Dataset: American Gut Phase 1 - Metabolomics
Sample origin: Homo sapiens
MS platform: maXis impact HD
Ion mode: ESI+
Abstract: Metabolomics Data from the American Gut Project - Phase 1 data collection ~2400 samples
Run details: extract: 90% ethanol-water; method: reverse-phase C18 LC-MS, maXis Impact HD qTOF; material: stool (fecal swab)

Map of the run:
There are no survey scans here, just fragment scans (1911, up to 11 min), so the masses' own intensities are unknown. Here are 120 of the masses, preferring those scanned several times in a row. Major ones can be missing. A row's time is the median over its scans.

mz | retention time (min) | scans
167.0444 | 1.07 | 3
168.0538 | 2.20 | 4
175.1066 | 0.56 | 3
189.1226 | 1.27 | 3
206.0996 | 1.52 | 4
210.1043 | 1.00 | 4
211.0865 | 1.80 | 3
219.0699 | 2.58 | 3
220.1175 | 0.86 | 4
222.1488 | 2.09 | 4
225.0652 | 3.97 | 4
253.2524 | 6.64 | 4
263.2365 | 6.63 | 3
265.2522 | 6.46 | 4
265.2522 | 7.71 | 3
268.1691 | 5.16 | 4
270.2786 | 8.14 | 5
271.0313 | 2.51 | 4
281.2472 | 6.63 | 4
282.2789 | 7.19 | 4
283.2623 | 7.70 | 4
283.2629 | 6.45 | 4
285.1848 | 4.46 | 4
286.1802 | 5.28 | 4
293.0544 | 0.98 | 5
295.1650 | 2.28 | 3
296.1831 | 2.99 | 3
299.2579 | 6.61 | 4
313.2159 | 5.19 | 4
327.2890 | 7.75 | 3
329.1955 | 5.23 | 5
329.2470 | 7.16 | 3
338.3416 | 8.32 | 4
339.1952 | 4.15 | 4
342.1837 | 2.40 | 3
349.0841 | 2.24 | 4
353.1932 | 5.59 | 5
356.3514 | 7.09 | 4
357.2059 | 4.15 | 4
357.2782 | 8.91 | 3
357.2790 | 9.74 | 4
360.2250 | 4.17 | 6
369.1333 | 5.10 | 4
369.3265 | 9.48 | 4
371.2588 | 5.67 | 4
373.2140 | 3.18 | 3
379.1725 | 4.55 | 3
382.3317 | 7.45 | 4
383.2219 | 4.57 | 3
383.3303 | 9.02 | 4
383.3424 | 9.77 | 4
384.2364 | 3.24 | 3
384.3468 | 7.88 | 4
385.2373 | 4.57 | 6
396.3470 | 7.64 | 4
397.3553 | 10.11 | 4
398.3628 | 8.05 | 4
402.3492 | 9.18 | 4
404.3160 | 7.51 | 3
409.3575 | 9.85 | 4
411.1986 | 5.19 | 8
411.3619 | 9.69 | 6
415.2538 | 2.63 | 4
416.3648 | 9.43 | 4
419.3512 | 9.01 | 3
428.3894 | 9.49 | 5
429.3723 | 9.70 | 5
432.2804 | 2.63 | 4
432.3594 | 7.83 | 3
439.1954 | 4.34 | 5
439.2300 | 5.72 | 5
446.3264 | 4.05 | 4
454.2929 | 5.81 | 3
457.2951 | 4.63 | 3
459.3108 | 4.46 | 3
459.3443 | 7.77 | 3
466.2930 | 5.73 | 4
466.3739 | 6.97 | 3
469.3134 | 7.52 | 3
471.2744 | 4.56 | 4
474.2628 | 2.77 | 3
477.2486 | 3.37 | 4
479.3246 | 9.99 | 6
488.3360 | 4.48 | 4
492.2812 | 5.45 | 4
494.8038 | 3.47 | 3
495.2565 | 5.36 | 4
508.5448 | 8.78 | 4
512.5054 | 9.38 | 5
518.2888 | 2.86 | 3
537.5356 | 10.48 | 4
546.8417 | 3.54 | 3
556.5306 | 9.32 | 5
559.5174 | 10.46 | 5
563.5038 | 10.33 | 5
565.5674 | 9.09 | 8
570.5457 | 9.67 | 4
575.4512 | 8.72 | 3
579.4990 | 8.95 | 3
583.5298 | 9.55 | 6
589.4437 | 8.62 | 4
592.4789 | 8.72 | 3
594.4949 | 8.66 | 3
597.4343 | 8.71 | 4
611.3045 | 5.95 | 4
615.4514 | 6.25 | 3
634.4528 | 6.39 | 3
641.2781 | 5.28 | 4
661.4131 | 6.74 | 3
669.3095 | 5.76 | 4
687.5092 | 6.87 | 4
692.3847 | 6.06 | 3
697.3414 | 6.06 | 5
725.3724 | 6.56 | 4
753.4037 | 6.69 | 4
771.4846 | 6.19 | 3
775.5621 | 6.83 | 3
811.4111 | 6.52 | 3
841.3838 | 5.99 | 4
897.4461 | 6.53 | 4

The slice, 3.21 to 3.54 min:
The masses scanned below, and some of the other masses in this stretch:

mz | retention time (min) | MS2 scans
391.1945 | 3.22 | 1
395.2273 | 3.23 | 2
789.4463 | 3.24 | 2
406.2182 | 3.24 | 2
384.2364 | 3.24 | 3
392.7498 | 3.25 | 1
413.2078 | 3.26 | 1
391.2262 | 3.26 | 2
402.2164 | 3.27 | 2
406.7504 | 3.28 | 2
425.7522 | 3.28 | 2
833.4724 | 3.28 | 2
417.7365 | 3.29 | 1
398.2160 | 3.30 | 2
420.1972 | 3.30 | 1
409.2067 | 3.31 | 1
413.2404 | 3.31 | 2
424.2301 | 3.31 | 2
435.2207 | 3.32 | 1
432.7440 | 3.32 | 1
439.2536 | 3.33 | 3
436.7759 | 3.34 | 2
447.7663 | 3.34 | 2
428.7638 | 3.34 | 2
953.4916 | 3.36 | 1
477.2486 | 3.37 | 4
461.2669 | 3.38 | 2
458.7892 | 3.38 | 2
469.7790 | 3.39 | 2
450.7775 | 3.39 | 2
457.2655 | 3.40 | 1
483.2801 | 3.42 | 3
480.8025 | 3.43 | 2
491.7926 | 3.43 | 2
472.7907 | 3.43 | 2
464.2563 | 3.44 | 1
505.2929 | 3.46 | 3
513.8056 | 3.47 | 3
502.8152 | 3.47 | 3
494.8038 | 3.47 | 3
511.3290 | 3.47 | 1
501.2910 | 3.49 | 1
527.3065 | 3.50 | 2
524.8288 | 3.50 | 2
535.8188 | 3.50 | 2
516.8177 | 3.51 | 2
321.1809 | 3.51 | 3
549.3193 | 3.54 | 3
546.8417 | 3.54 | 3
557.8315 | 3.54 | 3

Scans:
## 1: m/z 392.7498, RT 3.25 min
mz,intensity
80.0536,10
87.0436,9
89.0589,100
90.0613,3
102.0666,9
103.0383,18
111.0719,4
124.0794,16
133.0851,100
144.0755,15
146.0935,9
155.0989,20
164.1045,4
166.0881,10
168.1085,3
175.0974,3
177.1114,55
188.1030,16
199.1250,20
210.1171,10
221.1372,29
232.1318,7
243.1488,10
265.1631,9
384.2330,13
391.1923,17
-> Fragments with one fitting formula: 144.0755 C5H10N3O2+, 133.0851 C6H13O3+, 103.0383 C4H7O3+, 89.0589 C4H9O2+, 87.0436 C4H7O2+. Possible markers: 133.0851 (polyethylene glycol unit), 89.0589 (polyethylene glycol unit). Formula: undetermined. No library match.

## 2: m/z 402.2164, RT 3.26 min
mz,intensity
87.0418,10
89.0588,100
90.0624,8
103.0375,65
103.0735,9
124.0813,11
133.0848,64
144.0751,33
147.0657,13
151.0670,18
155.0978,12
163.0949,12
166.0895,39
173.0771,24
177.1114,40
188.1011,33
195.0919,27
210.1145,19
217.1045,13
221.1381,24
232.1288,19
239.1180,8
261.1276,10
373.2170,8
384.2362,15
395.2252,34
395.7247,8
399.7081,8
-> Probably not a sample metabolite as such: magnesium adduct ion, MgC12H34N4O9+. Estimated probability 0.68.

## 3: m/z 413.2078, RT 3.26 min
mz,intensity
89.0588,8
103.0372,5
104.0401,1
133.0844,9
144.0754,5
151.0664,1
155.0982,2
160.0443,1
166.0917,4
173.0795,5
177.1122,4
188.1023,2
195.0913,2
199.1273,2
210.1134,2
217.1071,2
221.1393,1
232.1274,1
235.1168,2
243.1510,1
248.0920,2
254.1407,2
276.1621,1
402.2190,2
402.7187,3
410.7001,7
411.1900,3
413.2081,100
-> Fragments with one fitting formula: 144.0754 C5H10N3O2+, 89.0588 C4H9O2+. Possible markers: 89.0588 (polyethylene glycol unit). Formula: undetermined. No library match.

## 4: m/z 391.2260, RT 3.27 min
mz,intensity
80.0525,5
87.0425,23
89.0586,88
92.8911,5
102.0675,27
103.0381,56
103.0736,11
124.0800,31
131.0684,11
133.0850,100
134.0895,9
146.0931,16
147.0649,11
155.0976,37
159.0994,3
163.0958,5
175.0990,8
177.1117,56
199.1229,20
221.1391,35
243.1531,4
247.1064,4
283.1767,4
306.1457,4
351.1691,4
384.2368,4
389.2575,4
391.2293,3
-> Probably not a sample metabolite as such: magnesium adduct ion, MgC14H36N2O7Na+. Estimated probability 0.58.

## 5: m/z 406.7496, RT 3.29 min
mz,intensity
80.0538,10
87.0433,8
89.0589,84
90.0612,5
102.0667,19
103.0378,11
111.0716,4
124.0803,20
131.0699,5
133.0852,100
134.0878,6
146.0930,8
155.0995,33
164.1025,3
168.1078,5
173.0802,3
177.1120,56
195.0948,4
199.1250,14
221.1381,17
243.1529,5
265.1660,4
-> Fragments with one fitting formula: 133.0852 C6H13O3+, 131.0699 C6H11O3+, 103.0378 C4H7O3+, 89.0589 C4H9O2+, 87.0433 C4H7O2+. Possible markers: 133.0852 (polyethylene glycol unit), 89.0589 (polyethylene glycol unit). Formula: undetermined. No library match.

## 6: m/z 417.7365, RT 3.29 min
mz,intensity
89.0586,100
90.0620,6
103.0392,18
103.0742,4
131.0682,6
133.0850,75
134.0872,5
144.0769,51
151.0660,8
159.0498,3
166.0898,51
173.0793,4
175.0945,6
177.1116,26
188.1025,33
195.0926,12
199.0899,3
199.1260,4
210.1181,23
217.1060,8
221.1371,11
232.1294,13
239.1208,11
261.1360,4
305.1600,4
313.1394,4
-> Fragments with one fitting formula: 133.0850 C6H13O3+, 89.0586 C4H9O2+. Possible markers: 133.0850 (polyethylene glycol unit), 89.0586 (polyethylene glycol unit). Formula: undetermined. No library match.

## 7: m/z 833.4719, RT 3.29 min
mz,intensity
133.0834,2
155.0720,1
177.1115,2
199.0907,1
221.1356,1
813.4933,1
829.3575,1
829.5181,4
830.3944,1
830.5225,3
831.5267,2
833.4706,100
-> Best ion formula, uncertain: C36H74NaO19+. This ion alone may not settle the call.

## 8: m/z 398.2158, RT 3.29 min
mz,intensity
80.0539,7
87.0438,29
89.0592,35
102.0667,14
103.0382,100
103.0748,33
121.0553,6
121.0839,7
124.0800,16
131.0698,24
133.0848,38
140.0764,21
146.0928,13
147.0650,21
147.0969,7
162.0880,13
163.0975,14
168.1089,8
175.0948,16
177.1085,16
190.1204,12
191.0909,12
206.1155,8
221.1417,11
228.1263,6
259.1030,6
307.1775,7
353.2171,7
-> Probably not a sample metabolite as such: magnesium adduct ion, MgC16H37NO6Cl+. Estimated probability 0.57.

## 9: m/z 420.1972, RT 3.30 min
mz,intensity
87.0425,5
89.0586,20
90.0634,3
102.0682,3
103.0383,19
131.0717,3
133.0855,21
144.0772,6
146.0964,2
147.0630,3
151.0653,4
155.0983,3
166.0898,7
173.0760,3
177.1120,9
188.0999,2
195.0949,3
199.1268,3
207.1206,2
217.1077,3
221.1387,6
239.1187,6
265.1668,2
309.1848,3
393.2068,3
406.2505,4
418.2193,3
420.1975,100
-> Best ion formula, uncertain: C20H31NNaO7+. This ion alone may not settle the call. Estimated probability 0.56.
Assigned peaks: 89.0586 C4H9O2+; 103.0383 C4H7O3+; 131.0717 C9H9N+•; 133.0855 C6H13O3+; 144.0772 C8H11NNa+; 146.0964 C10H12N+; 177.1120 C8H17O4+; 207.1206 C9H19O5+; 217.1077 C13H15NO2+•; 221.1387 C13H19NO2+•; 420.1975 C20H31NNaO7+ (precursor)

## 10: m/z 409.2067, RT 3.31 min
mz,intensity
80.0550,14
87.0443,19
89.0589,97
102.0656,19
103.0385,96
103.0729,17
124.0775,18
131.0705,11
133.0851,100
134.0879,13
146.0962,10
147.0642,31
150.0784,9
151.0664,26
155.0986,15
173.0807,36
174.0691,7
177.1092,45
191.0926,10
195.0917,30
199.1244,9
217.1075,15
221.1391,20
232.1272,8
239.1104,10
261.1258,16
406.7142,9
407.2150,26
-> Fragments with one fitting formula: 146.0962 C10H12N+, 133.0851 C6H13O3+, 103.0385 C4H7O3+, 102.0656 C3H8N3O+, 89.0589 C4H9O2+, 87.0443 C4H7O2+. Possible markers: 133.0851 (polyethylene glycol unit), 89.0589 (polyethylene glycol unit). Formula: undetermined. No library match.

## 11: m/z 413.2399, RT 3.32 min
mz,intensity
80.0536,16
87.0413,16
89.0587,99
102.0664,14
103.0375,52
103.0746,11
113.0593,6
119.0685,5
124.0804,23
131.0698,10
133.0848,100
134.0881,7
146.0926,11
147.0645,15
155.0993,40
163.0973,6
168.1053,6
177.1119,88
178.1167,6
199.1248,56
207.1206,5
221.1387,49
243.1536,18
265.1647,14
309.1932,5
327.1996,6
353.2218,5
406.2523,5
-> Probably not a sample metabolite as such: magnesium adduct ion, MgC15H39N3O6S+. Estimated probability 0.61.

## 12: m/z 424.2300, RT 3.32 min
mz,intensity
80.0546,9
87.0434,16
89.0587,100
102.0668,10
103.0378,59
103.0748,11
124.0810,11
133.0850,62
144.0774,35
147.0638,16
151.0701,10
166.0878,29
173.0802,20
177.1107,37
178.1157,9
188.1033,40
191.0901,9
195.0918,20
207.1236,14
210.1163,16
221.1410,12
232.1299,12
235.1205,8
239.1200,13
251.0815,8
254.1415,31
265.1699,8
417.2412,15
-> Probably not a sample metabolite as such: magnesium adduct ion, MgC16H37N4O5Cl+. Estimated probability 0.66.

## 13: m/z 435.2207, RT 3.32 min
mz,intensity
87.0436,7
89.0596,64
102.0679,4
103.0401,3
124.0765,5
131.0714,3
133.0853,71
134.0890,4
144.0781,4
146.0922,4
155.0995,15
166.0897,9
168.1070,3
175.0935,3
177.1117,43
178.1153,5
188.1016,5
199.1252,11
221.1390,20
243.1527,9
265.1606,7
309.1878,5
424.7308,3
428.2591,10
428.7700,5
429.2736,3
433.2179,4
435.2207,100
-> Fragments with one fitting formula: 133.0853 C6H13O3+, 89.0596 C4H9O2+, 87.0436 C4H7O2+. Possible markers: 133.0853 (polyethylene glycol unit), 89.0596 (polyethylene glycol unit). Formula: undetermined. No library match.

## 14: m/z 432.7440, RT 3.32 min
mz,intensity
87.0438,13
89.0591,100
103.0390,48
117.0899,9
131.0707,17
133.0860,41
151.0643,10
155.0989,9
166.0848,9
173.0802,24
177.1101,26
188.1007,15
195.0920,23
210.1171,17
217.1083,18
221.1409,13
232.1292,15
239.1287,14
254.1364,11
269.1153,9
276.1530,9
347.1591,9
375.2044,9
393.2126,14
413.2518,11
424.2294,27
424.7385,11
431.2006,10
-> Fragments with one fitting formula: 103.0390 C4H7O3+, 89.0591 C4H9O2+, 87.0438 C4H7O2+. Possible markers: 89.0591 (polyethylene glycol unit). Formula: undetermined. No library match.

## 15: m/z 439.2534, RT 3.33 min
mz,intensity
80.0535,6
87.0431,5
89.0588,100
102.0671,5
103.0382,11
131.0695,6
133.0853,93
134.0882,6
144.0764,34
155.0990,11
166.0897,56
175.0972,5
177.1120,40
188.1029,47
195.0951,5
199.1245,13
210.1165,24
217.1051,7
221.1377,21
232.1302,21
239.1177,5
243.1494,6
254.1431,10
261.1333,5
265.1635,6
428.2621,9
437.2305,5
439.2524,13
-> Best ion formula, uncertain: C20H39O10+. This ion alone may not settle the call. Estimated probability 0.77.
Assigned peaks: 87.0431 C4H7O2+; 89.0588 C4H9O2+; 103.0382 C4H7O3+; 131.0695 C6H11O3+; 133.0853 C6H13O3+; 177.1120 C8H17O4+; 217.1051 C10H17O5+; 221.1377 C10H21O5+; 265.1635 C12H25O6+; 439.2524 C20H39O10+ (precursor)

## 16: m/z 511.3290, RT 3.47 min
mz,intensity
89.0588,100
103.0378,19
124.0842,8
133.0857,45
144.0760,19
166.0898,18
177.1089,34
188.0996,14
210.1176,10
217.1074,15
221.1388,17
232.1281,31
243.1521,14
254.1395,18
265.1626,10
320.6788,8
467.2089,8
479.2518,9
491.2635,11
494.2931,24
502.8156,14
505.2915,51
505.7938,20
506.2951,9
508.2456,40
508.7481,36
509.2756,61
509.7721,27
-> Fragments with one fitting formula: 144.0760 C5H10N3O2+, 133.0857 C6H13O3+, 103.0378 C4H7O3+, 89.0588 C4H9O2+. Possible markers: 133.0857 (polyethylene glycol unit), 89.0588 (polyethylene glycol unit). Formula: undetermined. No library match.

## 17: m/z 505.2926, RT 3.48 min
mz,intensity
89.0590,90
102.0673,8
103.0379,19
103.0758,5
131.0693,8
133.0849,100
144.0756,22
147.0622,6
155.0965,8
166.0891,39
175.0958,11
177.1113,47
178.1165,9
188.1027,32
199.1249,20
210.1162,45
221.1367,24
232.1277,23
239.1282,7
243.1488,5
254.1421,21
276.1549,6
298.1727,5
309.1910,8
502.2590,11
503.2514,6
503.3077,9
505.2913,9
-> Fragments with one fitting formula: 144.0756 C5H10N3O2+, 103.0379 C4H7O3+, 89.0590 C4H9O2+. Possible markers: 89.0590 (polyethylene glycol unit). Formula: undetermined. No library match.

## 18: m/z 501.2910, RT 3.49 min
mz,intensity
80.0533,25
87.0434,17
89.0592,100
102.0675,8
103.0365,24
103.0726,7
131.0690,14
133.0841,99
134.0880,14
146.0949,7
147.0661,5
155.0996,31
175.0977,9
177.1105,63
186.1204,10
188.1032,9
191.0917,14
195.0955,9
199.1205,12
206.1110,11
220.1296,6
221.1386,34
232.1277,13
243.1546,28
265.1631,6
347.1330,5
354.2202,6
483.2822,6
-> Best ion formula, uncertain: C22H45O12+. This scan alone may not settle the call.

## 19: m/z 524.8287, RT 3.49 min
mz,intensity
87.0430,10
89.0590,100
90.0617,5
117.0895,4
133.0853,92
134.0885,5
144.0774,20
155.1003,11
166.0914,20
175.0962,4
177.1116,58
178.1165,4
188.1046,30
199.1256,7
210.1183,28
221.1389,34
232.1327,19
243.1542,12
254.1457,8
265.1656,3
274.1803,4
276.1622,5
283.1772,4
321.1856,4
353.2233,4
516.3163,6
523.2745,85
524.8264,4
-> Fragments with one fitting formula: 133.0853 C6H13O3+, 89.0590 C4H9O2+, 87.0430 C4H7O2+. Possible markers: 133.0853 (polyethylene glycol unit), 89.0590 (polyethylene glycol unit). Formula: undetermined. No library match.

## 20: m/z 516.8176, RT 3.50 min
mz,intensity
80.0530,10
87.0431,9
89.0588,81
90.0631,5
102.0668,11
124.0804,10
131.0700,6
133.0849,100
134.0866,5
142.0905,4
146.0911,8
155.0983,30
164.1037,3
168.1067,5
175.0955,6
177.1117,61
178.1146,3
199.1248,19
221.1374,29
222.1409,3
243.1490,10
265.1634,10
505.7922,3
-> Fragments with one fitting formula: 146.0911 C5H12N3O2+, 131.0700 C6H11O3+, 89.0588 C4H9O2+, 87.0431 C4H7O2+. Possible markers: 89.0588 (polyethylene glycol unit). Formula: undetermined. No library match.

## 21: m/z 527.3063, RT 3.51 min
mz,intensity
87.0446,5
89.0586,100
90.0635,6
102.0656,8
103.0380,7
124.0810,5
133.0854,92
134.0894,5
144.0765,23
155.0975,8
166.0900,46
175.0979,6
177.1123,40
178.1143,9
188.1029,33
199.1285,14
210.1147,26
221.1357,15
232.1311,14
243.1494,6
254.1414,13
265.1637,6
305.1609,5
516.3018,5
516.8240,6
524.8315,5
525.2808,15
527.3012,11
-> Best ion formula, uncertain: C24H47O12+. This scan alone may not settle the call. Estimated probability 0.82.
Assigned peaks: 89.0586 C4H9O2+; 103.0380 C4H7O3+; 133.0854 C6H13O3+; 265.1637 C12H25O6+; 527.3012 C24H47O12+ (precursor)

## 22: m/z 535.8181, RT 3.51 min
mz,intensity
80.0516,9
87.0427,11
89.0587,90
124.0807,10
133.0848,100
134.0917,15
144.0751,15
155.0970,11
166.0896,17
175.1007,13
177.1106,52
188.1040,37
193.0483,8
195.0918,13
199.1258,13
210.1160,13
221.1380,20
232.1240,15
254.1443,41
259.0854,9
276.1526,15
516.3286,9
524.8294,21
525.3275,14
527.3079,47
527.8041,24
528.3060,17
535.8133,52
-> Fragments with one fitting formula: 144.0751 C5H10N3O2+, 89.0587 C4H9O2+. Possible markers: 89.0587 (polyethylene glycol unit). Formula: undetermined. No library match.

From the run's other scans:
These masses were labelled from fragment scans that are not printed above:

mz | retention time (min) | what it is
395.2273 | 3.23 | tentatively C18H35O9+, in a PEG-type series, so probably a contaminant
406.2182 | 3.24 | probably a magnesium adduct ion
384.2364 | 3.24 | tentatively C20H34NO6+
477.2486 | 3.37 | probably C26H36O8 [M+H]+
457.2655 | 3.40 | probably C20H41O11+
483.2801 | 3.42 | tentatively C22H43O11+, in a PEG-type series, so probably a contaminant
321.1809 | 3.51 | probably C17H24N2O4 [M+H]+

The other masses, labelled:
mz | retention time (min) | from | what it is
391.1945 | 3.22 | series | probably an ethoxylated polymer, in a series with steps of C2H4O
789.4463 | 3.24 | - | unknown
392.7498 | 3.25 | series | probably an ethoxylated polymer, in a series with steps of C2H4O
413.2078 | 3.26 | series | probably an ethoxylated polymer, in a series with steps of C2H4O
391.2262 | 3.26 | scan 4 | probably a magnesium adduct ion
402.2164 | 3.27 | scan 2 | probably a magnesium adduct ion, in a PEG-type series, so probably a contaminant
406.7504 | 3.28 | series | probably an ethoxylated polymer, in a series with steps of C2H4O
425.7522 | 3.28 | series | probably an ethoxylated polymer, in a series with steps of C2H4O
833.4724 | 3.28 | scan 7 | tentatively C36H74NaO19+
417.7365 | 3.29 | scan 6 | unknown
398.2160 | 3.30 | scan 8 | probably a magnesium adduct ion
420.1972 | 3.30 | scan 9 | tentatively C20H31NNaO7+
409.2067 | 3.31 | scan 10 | unknown
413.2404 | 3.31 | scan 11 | probably a magnesium adduct ion
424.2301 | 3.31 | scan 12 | probably a magnesium adduct ion, in a PEG-type series, so probably a contaminant
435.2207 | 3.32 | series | probably an ethoxylated polymer, in a series with steps of C2H4O
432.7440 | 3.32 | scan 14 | unknown
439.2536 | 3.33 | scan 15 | tentatively C20H39O10+, in a PEG-type series, so probably a contaminant
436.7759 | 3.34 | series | probably an ethoxylated polymer, in a series with steps of C2H4O
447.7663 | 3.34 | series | probably an ethoxylated polymer, in a series with steps of C2H4O
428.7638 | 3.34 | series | probably an ethoxylated polymer, in a series with steps of C2H4O
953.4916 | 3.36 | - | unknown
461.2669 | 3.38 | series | probably an ethoxylated polymer, in a series with steps of C2H4O
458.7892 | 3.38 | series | probably an ethoxylated polymer, in a series with steps of C2H4O
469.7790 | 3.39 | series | probably an ethoxylated polymer, in a series with steps of C2H4O
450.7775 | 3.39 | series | probably an ethoxylated polymer, in a series with steps of C2H4O
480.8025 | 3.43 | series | probably an ethoxylated polymer, in a series with steps of C2H4O
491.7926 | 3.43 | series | probably an ethoxylated polymer, in a series with steps of C2H4O
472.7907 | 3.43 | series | probably an ethoxylated polymer, in a series with steps of C2H4O
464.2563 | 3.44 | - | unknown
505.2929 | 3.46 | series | probably an ethoxylated polymer, in a series with steps of C2H4O
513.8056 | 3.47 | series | probably an ethoxylated polymer, in a series with steps of C2H4O
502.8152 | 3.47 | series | probably an ethoxylated polymer, in a series with steps of C2H4O
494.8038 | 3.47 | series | probably an ethoxylated polymer, in a series with steps of C2H4O
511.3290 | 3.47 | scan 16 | unknown
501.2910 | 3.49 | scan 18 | tentatively C22H45O12+
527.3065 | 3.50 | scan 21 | tentatively C24H47O12+, in a PEG-type series, so probably a contaminant
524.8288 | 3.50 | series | probably an ethoxylated polymer, in a series with steps of C2H4O
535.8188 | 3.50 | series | probably an ethoxylated polymer, in a series with steps of C2H4O
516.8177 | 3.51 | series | probably an ethoxylated polymer, in a series with steps of C2H4O
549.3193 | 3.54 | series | probably an ethoxylated polymer, in a series with steps of C2H4O
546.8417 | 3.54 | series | probably an ethoxylated polymer, in a series with steps of C2H4O
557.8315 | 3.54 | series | probably an ethoxylated polymer, in a series with steps of C2H4O